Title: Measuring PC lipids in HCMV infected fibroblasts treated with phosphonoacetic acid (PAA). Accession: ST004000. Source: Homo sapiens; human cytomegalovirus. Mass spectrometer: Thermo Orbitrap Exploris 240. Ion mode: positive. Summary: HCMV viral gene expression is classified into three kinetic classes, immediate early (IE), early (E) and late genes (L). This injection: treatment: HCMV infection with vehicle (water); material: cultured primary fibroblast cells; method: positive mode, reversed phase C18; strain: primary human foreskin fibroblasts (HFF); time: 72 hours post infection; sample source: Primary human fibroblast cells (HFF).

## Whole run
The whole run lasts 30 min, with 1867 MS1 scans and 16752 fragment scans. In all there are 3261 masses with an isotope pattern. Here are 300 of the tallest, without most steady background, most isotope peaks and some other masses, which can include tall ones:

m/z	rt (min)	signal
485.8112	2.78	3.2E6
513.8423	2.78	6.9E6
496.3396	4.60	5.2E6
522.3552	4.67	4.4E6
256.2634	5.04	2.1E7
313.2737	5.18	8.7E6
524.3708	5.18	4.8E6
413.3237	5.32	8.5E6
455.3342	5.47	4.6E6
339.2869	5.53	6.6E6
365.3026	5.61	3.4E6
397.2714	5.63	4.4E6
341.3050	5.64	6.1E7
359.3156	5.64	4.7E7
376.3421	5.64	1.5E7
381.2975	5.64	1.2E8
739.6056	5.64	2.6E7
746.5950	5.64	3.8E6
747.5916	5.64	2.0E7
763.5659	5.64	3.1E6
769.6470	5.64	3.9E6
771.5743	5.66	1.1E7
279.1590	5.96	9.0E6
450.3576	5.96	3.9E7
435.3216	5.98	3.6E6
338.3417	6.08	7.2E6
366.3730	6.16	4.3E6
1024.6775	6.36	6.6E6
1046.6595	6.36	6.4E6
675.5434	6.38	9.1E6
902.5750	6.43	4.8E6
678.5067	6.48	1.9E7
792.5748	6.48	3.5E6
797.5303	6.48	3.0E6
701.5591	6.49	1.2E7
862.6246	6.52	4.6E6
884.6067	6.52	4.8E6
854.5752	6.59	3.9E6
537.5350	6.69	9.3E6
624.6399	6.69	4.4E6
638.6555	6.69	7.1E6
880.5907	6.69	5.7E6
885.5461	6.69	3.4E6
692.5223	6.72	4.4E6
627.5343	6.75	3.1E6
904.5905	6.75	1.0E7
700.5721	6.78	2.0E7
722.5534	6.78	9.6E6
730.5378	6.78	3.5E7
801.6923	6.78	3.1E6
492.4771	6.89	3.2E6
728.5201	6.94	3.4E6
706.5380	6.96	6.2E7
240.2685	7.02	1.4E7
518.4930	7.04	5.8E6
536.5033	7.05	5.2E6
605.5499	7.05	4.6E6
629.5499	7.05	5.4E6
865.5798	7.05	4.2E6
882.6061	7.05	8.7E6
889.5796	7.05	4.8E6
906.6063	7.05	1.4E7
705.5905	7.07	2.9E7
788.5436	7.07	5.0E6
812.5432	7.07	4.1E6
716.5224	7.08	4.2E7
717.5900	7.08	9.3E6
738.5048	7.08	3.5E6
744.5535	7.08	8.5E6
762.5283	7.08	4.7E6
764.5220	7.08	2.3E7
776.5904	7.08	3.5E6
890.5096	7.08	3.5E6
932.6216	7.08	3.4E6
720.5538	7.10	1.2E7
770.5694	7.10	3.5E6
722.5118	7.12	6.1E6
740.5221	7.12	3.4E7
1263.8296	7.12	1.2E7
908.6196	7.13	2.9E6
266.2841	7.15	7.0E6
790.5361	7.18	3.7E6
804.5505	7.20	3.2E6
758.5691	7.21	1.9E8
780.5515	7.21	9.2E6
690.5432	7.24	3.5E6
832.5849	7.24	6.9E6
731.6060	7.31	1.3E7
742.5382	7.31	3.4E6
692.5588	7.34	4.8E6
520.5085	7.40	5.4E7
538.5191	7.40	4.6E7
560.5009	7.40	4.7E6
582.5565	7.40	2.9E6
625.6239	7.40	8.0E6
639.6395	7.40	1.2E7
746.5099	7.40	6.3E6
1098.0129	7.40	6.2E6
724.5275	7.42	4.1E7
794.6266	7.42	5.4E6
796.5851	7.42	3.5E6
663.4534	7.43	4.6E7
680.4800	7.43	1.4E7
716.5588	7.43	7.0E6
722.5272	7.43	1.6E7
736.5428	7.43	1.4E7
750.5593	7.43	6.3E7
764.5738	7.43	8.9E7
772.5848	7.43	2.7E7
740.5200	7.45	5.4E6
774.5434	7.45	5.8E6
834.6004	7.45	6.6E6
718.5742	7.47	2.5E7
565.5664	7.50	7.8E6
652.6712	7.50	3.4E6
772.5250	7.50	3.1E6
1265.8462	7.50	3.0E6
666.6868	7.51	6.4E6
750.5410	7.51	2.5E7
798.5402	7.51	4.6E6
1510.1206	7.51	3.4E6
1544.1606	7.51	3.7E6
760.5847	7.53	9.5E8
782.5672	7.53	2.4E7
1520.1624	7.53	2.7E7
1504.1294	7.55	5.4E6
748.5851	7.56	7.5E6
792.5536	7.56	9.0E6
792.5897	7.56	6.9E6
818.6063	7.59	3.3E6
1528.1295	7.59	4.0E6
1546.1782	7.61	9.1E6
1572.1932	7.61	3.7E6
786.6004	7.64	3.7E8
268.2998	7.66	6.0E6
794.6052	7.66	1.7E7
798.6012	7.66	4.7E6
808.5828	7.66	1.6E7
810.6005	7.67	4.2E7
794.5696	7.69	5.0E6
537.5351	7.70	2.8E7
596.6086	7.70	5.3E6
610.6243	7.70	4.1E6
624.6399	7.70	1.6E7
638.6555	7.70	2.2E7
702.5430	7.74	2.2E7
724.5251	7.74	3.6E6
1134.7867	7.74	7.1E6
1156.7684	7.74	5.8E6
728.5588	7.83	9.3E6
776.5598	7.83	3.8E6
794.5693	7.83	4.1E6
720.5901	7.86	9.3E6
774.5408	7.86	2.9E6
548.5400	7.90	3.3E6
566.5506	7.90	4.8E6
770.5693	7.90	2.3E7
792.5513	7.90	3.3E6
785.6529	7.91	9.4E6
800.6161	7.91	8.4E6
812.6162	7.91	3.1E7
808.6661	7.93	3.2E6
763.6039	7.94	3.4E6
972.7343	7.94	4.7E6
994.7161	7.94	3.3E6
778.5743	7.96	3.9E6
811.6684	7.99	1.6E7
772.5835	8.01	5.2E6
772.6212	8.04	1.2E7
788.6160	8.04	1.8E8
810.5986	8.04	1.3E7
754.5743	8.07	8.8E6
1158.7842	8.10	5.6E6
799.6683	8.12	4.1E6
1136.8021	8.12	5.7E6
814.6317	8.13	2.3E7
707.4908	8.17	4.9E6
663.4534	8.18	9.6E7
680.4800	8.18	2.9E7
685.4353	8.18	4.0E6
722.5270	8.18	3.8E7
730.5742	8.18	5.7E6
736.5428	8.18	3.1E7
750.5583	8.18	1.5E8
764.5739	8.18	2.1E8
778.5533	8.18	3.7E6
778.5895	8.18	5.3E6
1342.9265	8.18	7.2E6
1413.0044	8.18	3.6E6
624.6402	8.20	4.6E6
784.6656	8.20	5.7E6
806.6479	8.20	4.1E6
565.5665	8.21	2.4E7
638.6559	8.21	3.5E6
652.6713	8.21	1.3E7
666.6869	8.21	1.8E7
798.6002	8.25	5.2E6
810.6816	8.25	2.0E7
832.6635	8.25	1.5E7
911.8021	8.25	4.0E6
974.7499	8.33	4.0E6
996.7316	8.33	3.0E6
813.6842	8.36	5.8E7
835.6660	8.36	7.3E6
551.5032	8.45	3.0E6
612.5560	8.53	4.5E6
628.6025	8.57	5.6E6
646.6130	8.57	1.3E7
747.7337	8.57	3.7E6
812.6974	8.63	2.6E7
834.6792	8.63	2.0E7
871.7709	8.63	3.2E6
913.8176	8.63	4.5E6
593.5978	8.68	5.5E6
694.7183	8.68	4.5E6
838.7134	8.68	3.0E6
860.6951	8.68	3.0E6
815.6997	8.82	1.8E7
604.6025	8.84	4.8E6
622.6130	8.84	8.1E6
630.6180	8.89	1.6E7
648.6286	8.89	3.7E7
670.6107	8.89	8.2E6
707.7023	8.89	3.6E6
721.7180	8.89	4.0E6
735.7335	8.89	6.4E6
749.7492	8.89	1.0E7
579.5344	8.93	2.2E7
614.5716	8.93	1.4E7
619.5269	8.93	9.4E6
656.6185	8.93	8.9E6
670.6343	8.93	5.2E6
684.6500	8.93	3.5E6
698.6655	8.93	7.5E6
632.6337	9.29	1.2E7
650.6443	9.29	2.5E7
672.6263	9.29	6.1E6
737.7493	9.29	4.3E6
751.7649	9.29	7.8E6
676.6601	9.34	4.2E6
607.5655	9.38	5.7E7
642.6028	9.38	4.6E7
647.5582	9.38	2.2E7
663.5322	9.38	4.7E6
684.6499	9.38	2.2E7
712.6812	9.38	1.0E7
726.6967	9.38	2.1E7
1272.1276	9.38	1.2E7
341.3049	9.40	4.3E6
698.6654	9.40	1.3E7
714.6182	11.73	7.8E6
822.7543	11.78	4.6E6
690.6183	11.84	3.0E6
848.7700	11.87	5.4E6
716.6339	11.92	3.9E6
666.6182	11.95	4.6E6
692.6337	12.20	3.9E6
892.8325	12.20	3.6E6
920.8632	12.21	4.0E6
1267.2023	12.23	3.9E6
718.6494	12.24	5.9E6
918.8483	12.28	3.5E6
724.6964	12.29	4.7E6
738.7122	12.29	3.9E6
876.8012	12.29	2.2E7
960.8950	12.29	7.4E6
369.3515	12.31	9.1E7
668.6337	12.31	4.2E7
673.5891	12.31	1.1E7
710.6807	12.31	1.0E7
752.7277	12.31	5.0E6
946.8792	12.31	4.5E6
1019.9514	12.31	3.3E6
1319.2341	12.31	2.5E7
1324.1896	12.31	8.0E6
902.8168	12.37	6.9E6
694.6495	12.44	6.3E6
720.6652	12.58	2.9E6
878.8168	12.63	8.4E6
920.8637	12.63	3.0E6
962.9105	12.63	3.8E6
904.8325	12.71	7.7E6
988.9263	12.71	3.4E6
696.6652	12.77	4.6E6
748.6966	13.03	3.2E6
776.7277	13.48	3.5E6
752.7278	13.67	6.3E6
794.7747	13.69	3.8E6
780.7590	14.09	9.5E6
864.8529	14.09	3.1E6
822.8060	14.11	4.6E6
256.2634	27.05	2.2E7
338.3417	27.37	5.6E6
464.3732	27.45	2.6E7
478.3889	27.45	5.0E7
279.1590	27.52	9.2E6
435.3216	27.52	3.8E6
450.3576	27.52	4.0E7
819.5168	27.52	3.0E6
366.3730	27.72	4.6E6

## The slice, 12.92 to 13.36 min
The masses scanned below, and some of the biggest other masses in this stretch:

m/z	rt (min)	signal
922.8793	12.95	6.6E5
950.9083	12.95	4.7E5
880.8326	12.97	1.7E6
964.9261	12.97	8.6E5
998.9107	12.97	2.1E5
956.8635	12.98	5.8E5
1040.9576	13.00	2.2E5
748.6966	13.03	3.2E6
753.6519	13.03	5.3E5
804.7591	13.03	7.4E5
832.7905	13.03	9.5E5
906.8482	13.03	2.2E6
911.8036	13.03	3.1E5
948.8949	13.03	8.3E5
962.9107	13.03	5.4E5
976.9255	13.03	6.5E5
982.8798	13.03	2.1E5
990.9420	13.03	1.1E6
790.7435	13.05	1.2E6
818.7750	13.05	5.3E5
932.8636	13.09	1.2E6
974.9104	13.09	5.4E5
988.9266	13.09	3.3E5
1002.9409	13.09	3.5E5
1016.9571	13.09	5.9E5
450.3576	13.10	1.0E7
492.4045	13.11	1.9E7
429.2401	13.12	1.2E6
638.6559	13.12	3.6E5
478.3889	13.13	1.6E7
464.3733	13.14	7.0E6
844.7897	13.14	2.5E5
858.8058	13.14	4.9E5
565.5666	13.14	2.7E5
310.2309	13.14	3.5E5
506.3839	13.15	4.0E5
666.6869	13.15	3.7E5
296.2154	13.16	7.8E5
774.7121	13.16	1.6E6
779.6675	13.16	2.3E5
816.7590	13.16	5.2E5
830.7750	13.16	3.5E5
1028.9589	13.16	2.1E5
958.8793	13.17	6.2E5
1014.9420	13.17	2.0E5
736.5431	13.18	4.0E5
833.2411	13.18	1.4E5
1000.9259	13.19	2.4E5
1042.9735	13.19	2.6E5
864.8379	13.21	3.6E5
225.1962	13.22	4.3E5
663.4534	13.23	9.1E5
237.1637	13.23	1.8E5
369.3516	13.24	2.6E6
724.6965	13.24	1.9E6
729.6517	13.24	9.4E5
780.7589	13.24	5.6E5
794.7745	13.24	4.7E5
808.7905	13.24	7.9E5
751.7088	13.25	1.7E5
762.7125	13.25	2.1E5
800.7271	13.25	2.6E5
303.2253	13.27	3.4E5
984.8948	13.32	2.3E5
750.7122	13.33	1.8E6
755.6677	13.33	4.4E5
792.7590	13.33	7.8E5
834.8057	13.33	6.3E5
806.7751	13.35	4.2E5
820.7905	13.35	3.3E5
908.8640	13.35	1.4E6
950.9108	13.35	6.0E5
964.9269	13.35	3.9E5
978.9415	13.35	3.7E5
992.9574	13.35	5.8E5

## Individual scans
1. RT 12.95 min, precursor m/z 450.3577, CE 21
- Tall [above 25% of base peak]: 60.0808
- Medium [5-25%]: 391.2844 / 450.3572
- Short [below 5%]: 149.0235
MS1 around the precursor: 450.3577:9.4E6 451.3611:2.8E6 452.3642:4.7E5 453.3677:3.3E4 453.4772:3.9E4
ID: The ion is C27H48NO4+. Confidence 0.97.
Peak formulas, by exact mass:
  60.0808 = C3H10N+
  391.2844 = C24H39O4+ (loss of C3H9N)
  450.3572 = C27H48NO4+ (precursor)

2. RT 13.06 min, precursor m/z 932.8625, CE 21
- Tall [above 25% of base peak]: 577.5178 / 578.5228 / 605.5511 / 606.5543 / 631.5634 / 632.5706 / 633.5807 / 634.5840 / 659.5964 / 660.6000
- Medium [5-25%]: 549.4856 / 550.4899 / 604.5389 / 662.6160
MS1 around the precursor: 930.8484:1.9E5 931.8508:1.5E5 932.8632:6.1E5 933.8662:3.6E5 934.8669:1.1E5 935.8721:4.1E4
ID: Level 3: TG 56:2 | C59H110O6 | [M+NH4]+.
Peak formulas, by exact mass:
  577.5178 = C37H69O4+
  605.5511 = C39H73O4+
  633.5807 = C41H77O4+
  659.5964 = C43H79O4+

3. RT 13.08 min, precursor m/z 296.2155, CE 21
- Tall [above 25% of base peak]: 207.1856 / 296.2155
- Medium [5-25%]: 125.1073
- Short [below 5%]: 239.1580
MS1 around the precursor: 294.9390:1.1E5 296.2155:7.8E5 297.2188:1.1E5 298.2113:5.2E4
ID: Best ion formula, uncertain: C16H30N3S+. Confidence 0.52.
Peak formulas, by exact mass:
  125.1073 = C7H13N2+ (loss of C9H17NS)
  207.1856 = C13H23N2+ (loss of C3H7NS)
  296.2155 = C16H30N3S+ (precursor)

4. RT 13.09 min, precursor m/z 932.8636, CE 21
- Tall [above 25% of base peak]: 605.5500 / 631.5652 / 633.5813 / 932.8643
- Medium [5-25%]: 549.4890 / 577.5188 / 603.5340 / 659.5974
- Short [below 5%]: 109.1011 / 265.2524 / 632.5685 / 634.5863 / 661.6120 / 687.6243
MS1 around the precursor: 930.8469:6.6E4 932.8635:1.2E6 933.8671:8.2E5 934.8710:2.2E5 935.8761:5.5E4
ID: [M+NH4]+ of TG 56:2, C59H110O6 (rule-based lipid annotation).
Peak formulas, by exact mass:
  109.1011 = C8H13+
  265.2524 = C18H33O+
  549.4890 = C35H65O4+
  577.5188 = C37H69O4+
  603.5340 = C39H71O4+
  605.5500 = C39H73O4+
  631.5652 = C41H75O4+
  633.5813 = C41H77O4+
  659.5974 = C43H79O4+
  661.6120 = C43H81O4+
  932.8643 = C59H114NO6+ (precursor)

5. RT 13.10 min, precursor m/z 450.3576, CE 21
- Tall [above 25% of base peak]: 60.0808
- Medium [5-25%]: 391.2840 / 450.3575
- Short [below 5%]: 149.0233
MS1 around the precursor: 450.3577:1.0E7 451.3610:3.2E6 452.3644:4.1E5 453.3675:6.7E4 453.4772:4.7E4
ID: The ion is C27H48NO4+. Confidence 0.97.
Peak formulas, by exact mass:
  60.0808 = C3H10N+
  391.2840 = C24H39O4+ (loss of C3H9N)
  450.3575 = C27H48NO4+ (precursor)

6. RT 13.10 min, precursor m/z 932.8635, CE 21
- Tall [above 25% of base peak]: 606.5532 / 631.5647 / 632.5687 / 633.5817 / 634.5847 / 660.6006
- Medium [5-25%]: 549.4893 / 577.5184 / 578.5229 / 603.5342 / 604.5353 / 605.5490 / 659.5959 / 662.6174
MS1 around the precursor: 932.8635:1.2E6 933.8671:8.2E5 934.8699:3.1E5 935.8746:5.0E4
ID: Level 3: TG 56:2 | C59H110O6 | [M+NH4]+. Sum composition; the individual chains are not resolved.
Peak formulas, by exact mass:
  577.5184 = C37H69O4+
  603.5342 = C39H71O4+
  605.5490 = C39H73O4+
  631.5647 = C41H75O4+
  633.5817 = C41H77O4+
  659.5959 = C43H79O4+

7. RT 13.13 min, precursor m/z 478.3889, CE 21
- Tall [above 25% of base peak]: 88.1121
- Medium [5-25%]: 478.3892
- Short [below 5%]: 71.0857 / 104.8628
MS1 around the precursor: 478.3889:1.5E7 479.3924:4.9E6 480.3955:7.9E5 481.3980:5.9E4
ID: The ion is C29H52NO4+. Confidence 0.92. Likely class: Steroids and steroid derivatives.
Peak formulas, by exact mass:
  88.1121 = C5H14N+
  478.3892 = C29H52NO4+ (precursor)

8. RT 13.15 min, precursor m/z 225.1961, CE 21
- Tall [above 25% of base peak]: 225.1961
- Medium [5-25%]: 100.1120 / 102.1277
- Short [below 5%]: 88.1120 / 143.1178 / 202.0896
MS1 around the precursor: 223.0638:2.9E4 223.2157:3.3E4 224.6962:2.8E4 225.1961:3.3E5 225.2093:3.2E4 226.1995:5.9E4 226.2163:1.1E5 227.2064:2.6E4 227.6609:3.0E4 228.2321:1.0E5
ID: C13H24N2O, seen as [M+H]+; assigned to Dicyclohexylurea, O=C(NC1CCCCC1)NC1CCCCC1. Confidence 0.92. Likely class: Organic carbonic acids and derivatives.
Peak formulas, by exact mass:
  88.1120 = C5H14N+ (loss of C8H11NO)
  100.1120 = C6H14N+ (*NC1CCCCC1)
  102.1277 = C6H16N+ (loss of C7H9NO)
  143.1178 = C7H15N2O+ (*NC(=O)NC1CCCCC1)
  225.1961 = C13H25N2O+ (precursor)
Structure candidates for C13H24N2O [M+H]+, most likely first:
  Dicyclohexylurea, O=C(NC1CCCCC1)NC1CCCCC1: 0.92
  not listed: 0.08

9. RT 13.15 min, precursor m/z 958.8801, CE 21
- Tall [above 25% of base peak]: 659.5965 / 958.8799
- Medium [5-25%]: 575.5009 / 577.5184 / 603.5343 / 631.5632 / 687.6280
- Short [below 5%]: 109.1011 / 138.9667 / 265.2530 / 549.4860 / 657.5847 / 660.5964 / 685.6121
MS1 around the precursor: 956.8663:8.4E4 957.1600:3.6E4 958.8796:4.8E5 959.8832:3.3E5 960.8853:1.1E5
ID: Lipid: TG 58:3 (C61H112O6, [M+NH4]+).
Peak formulas, by exact mass:
  265.2530 = C18H33O+
  577.5184 = C37H69O4+
  603.5343 = C39H71O4+
  659.5965 = C43H79O4+
  685.6121 = C45H81O4+
  687.6280 = C45H83O4+
  958.8799 = C61H116NO6+ (precursor)

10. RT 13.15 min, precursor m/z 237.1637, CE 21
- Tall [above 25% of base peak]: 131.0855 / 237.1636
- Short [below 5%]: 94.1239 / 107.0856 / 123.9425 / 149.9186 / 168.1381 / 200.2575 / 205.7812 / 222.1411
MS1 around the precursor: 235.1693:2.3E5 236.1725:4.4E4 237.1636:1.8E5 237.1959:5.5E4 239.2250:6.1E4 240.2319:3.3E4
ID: The ion is C18H21+. Confidence 0.99.
Peak formulas, by exact mass:
  107.0856 = C8H11+ (loss of C10H10)
  131.0855 = C10H11+ (loss of C8H10)
  237.1636 = C18H21+ (precursor)
Structure candidates, most likely first:
  1,1-bis(3,5-dimethylphenyl)ethanol, Cc1cc(C)cc(C(C)(O)c2cc(C)cc(C)c2)c1 as [M+H-H2O]+: 0.08
  4-[1-(3,4-dimethylphenyl)ethenyl]-1,2-dimethylbenzene, C=C(c1ccc(C)c(C)c1)c1ccc(C)c(C)c1 as [M+H]+: 0.05
  1-[1-(3,5-dimethylphenyl)ethenyl]-3,5-dimethylbenzene, C=C(c1cc(C)cc(C)c1)c1cc(C)cc(C)c1 as [M+H]+: 0.04
  1,1-bis(2,5-dimethylphenyl)ethanol, Cc1ccc(C)c(C(C)(O)c2cc(C)ccc2C)c1 as [M+H-H2O]+: 0.03
  not listed: 0.80

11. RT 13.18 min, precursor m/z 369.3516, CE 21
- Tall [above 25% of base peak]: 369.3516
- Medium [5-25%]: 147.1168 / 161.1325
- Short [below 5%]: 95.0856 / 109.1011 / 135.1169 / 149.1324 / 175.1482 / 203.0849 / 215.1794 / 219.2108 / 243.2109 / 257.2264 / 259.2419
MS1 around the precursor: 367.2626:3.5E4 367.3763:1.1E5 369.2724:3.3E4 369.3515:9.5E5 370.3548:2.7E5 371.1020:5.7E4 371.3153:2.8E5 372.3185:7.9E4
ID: The ion is C27H45+. Confidence 1.00. Likely class: Steroids and steroid derivatives. Possibly formed in the source.
Peak formulas, by exact mass:
  95.0856 = C7H11+
  109.1011 = C8H13+
  135.1169 = C10H15+
  147.1168 = C11H15+
  149.1324 = C11H17+
  161.1325 = C12H17+
  175.1482 = C13H19+ (loss of C14H26)
  215.1794 = C16H23+ (loss of C11H22)
  219.2108 = C16H27+ (loss of C11H18)
  243.2109 = C18H27+ (loss of C9H18)
  257.2264 = C19H29+ (loss of C8H16)
  259.2419 = C19H31+ (loss of C8H14)
  369.3516 = C27H45+ (precursor)

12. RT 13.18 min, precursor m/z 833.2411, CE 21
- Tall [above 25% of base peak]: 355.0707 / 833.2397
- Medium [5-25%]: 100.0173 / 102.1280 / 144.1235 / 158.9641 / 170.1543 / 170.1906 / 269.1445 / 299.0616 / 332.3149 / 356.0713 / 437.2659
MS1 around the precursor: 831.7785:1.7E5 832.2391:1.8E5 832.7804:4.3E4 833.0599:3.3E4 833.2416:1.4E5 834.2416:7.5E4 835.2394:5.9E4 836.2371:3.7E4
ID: Likely siloxane background ion. This scan alone may not settle the call. Confidence 0.93.

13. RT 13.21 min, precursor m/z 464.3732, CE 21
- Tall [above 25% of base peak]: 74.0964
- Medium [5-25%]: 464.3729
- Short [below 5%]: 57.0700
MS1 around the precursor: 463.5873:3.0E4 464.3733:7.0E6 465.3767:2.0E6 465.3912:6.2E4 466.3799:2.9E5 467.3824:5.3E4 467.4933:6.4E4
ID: Best ion formula, uncertain: C28H50NO4+. Confidence 0.81.

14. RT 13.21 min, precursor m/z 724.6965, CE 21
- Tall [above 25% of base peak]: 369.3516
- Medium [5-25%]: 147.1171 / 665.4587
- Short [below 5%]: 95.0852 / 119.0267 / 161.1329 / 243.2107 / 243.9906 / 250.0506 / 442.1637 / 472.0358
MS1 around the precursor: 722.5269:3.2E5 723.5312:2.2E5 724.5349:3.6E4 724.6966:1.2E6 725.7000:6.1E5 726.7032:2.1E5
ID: cholesteryl ester; CE 22:1; C49H86O2; [M+NH4]+.
Peak formulas, by exact mass:
  147.1171 = C11H15+
  161.1329 = C12H17+
  369.3516 = C27H45+

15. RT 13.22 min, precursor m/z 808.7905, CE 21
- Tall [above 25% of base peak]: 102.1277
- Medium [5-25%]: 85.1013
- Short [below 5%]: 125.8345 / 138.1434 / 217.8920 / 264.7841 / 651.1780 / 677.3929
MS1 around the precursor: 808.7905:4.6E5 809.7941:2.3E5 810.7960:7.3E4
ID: Not annotated.

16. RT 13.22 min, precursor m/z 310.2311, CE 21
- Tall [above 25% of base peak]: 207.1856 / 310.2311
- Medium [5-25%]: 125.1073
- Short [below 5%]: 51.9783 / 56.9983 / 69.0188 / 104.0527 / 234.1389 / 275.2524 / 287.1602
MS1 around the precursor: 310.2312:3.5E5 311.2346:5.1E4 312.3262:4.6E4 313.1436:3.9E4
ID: Tentatively N,N'-dicyclohexylthiomorpholine-4-carboximidamide, C1CCC(N=C(NC2CCCCC2)N2CCSCC2)CC1 (C17H31N3S, [M+H]+). Confidence 0.57.
Peak formulas, by exact mass:
  125.1073 = C7H13N2+ (loss of C10H19NS)
  207.1856 = C13H23N2+ (loss of C4H9NS)
  310.2311 = C17H32N3S+ (precursor)
Structure candidates for C17H31N3S [M+H]+, most likely first:
  N,N'-dicyclohexylthiomorpholine-4-carboximidamide, C1CCC(N=C(NC2CCCCC2)N2CCSCC2)CC1: 0.57
  not listed: 0.43

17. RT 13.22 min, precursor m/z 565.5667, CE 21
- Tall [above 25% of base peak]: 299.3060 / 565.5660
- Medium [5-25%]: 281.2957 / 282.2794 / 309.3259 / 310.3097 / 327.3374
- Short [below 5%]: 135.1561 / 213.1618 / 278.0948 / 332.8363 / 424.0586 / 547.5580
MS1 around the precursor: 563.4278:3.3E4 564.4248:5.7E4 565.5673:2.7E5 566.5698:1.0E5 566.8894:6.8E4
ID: Likely N-[2-(hexadecanoylamino)ethyl]octadecanamide, CCCCCCCCCCCCCCCCCC(=O)NCCNC(=O)CCCCCCCCCCCCCCC or a close isomer (C36H72N2O2, [M+H]+). Confidence 0.72.
Peak formulas, by exact mass:
  281.2957 = C18H37N2+
  282.2794 = C18H36NO+
  299.3060 = C18H39N2O+
  309.3259 = C20H41N2+
  310.3097 = C20H40NO+
  327.3374 = C20H43N2O+
  565.5660 = C36H73N2O2+ (precursor)

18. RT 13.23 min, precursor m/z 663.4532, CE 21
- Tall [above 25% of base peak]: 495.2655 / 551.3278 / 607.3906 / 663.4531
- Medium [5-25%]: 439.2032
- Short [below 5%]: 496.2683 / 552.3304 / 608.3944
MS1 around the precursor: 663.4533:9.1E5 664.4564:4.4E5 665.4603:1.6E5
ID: [M+H]+ of C42H63O4P, probably Tris(2,4-di-tert-butylphenyl)phosphate, CC(C)(C)c1ccc(OP(=O)(Oc2ccc(C(C)(C)C)cc2C(C)(C)C)Oc2ccc(C(C)(C)C)cc2C(C)(C)C)c(C(C)(C)C)c1. Confidence 0.81. Likely class: Organic phosphoric acids and derivatives.
Peak formulas, by exact mass:
  439.2032 = C26H32O4P+
  495.2655 = C30H40O4P+ (loss of C12H24)
  551.3278 = C34H48O4P+ (loss of C8H16)
  607.3906 = C38H56O4P+ (loss of C4H8)
  663.4531 = C42H64O4P+ (precursor)
Structure candidates for C42H63O4P [M+H]+, most likely first:
  Tris(2,4-di-tert-butylphenyl)phosphate, CC(C)(C)c1ccc(OP(=O)(Oc2ccc(C(C)(C)C)cc2C(C)(C)C)Oc2ccc(C(C)(C)C)cc2C(C)(C)C)c(C(C)(C)C)c1: 0.81
  not listed: 0.19

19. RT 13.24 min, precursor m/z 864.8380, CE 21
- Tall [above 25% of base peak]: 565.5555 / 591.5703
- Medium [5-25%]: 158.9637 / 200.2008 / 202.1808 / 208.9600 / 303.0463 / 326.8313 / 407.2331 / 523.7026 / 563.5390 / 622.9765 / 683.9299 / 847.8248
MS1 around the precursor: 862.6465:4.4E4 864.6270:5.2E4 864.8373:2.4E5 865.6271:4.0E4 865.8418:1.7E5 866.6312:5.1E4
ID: Likely formula C55H106O5 ([M+NH4]+, ion C55H110NO5+). Confidence 1.00. Likely class: Glycerolipids.
Peak formulas, by exact mass:
  200.2008 = C12H26NO+
  202.1808 = C11H24NO2+
  563.5390 = C37H71O3+
  565.5555 = C37H73O3+
  591.5703 = C39H75O3+

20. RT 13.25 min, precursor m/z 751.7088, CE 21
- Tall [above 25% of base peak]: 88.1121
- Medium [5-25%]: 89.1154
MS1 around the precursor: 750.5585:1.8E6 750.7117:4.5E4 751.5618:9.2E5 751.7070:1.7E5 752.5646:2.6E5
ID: Candidate ion formulas, none certain: C50H91N2O2+ 0.20. The spectrum may be mixed.

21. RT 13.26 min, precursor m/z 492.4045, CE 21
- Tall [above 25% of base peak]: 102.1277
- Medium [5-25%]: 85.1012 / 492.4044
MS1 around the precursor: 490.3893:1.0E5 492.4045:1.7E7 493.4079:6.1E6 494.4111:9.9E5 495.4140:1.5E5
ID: Best ion formula, uncertain: C30H54NO4+. This scan alone may not settle the call. Confidence 0.80.
Peak formulas, by exact mass:
  85.1012 = C6H13+
  492.4044 = C30H54NO4+ (precursor)

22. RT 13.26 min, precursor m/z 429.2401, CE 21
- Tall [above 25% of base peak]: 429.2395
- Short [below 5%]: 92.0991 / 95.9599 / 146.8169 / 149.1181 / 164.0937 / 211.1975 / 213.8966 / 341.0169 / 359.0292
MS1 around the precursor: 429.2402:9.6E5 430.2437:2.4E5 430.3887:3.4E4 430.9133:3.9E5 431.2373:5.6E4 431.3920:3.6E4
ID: Likely siloxane background ion. This scan alone may not settle the call. Confidence 0.93.

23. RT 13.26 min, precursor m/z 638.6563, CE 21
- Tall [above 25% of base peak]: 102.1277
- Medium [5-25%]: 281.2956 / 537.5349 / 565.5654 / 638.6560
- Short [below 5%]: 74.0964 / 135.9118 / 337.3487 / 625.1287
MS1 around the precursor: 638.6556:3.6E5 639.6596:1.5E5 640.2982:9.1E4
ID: Candidate ion formulas, none certain: C40H84N3O2+ 0.48.

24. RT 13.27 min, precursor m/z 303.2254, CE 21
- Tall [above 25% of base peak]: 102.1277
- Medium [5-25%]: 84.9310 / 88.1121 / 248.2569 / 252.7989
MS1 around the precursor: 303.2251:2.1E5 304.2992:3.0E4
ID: Unknown.

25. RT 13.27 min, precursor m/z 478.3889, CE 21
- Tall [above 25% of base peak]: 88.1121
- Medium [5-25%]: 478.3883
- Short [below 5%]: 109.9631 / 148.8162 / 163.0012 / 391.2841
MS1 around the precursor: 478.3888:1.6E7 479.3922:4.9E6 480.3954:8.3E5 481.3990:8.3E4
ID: Best ion formula, uncertain: C29H52NO4+. Confidence 0.82. Likely class: Steroids and steroid derivatives.
Peak formulas, by exact mass:
  88.1121 = C5H14N+
  478.3883 = C29H52NO4+ (precursor)

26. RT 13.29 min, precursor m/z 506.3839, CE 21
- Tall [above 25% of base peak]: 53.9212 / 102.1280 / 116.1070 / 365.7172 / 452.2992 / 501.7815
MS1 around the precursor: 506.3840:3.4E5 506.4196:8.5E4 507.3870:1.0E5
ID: Best ion formula, uncertain: C30H52NO5+. Some main peaks are unassigned, so the spectrum may be mixed.

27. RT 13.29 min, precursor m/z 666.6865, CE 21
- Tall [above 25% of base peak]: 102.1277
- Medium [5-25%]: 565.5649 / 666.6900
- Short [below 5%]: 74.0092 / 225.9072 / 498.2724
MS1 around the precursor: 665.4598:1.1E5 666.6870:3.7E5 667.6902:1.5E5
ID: Candidate ion formulas, none certain: C42H88N3O2+ 0.32.

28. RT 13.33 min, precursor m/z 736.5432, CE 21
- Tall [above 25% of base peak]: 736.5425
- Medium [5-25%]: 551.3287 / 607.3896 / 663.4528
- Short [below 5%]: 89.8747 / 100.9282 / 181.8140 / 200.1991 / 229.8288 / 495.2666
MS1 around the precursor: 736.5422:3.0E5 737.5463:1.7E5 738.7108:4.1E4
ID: Candidate ion formulas, none certain: C46H75NO4P+ 0.20.

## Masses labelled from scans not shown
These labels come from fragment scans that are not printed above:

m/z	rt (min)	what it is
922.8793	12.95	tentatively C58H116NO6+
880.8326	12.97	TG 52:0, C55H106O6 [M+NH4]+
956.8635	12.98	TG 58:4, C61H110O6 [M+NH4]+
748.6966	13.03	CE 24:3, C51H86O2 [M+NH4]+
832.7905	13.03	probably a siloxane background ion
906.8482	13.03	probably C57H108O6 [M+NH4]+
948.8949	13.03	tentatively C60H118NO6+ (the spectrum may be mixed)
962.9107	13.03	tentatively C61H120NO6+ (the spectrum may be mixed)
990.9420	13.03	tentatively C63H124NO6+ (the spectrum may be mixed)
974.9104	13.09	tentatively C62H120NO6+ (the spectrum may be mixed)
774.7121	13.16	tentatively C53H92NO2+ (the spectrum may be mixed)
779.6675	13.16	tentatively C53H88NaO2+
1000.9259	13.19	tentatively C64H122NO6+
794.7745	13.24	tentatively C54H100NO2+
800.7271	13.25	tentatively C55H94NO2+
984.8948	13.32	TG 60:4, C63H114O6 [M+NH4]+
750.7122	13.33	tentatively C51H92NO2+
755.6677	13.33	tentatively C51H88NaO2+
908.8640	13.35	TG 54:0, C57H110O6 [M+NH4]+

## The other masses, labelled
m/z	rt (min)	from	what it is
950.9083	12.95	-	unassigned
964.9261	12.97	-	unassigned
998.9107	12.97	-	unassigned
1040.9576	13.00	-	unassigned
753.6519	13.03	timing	probably [M+Na]+ of the molecule that gives 748.6966 (CE 24:3)
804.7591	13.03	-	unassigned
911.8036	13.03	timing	probably [M+Na]+ of the molecule that gives 906.8482 (C57H108O6)
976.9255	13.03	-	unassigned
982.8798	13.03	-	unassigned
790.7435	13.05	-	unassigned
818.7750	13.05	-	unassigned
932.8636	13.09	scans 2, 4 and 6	TG 56:2, C59H110O6 [M+NH4]+
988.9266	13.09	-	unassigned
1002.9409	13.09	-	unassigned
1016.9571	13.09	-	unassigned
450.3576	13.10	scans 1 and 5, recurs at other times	C27H48NO4+ (perhaps background, or a peak's tail)
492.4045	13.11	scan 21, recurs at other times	tentatively C30H54NO4+ (perhaps background, or a peak's tail)
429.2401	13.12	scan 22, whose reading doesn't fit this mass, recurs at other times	unassigned (perhaps background, or a peak's tail)
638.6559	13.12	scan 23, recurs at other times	unassigned (perhaps background, or a peak's tail)
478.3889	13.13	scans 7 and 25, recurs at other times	C29H52NO4+ (perhaps background, or a peak's tail)
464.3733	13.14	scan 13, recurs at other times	tentatively C28H50NO4+ (perhaps background, or a peak's tail)
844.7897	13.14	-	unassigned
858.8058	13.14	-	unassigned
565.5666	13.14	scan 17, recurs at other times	likely N-[2-(hexadecanoylamino)ethyl]octadecanamide or an isomer, C36H72N2O2 [M+H]+, usually a lab contaminant (perhaps background, or a peak's tail)
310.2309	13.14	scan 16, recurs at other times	tentatively N,N'-dicyclohexylthiomorpholine-4-carboximidamide, C17H31N3S [M+H]+ (perhaps background, or a peak's tail)
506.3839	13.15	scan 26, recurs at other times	tentatively C30H52NO5+ (the spectrum may be mixed) (perhaps background, or a peak's tail)
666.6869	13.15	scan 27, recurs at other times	unassigned (perhaps background, or a peak's tail)
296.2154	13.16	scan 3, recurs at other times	tentatively C16H30N3S+ (perhaps background, or a peak's tail)
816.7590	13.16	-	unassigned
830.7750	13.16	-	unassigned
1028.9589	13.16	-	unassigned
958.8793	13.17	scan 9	TG 58:3, C61H112O6 [M+NH4]+
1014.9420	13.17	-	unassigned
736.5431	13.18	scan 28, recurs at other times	unassigned (perhaps background, or a peak's tail)
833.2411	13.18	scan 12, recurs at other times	probably a siloxane background ion (perhaps background, or a peak's tail)
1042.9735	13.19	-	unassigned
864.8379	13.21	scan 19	probably C55H106O5 [M+NH4]+
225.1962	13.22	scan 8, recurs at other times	Dicyclohexylurea, C13H24N2O [M+H]+, usually a lab contaminant (perhaps background, or a peak's tail)
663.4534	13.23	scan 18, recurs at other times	likely Tris(2,4-di-tert-butylphenyl)phosphate, C42H63O4P [M+H]+, usually a lab contaminant (perhaps background, or a peak's tail)
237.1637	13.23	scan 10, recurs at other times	C18H21+ (perhaps background, or a peak's tail)
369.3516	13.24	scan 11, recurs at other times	C27H45+ (perhaps background, or a peak's tail)
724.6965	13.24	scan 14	CE 22:1, C49H86O2 [M+NH4]+
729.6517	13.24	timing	probably [M+Na]+ of the molecule that gives 724.6965 (CE 22:1)
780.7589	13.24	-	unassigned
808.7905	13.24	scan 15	unassigned
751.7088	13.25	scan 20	unassigned
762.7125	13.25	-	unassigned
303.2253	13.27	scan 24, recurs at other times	unassigned (perhaps background, or a peak's tail)
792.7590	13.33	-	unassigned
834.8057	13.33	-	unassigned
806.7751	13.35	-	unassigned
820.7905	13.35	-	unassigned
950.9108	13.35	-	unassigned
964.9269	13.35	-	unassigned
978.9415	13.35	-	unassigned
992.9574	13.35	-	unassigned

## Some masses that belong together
- At 13.03 min, 2 masses probably come from one molecule, CE 24:3 (C51H86O2): 748.6966 [M+NH4]+ and 753.6519 [M+Na]+.
- At 13.03 min, 2 masses probably come from one molecule, C57H108O6: 906.8482 [M+NH4]+ and 911.8036 [M+Na]+.
- At 13.24 min, 2 masses probably come from one molecule, CE 22:1 (C49H86O2): 724.6965 [M+NH4]+ and 729.6517 [M+Na]+.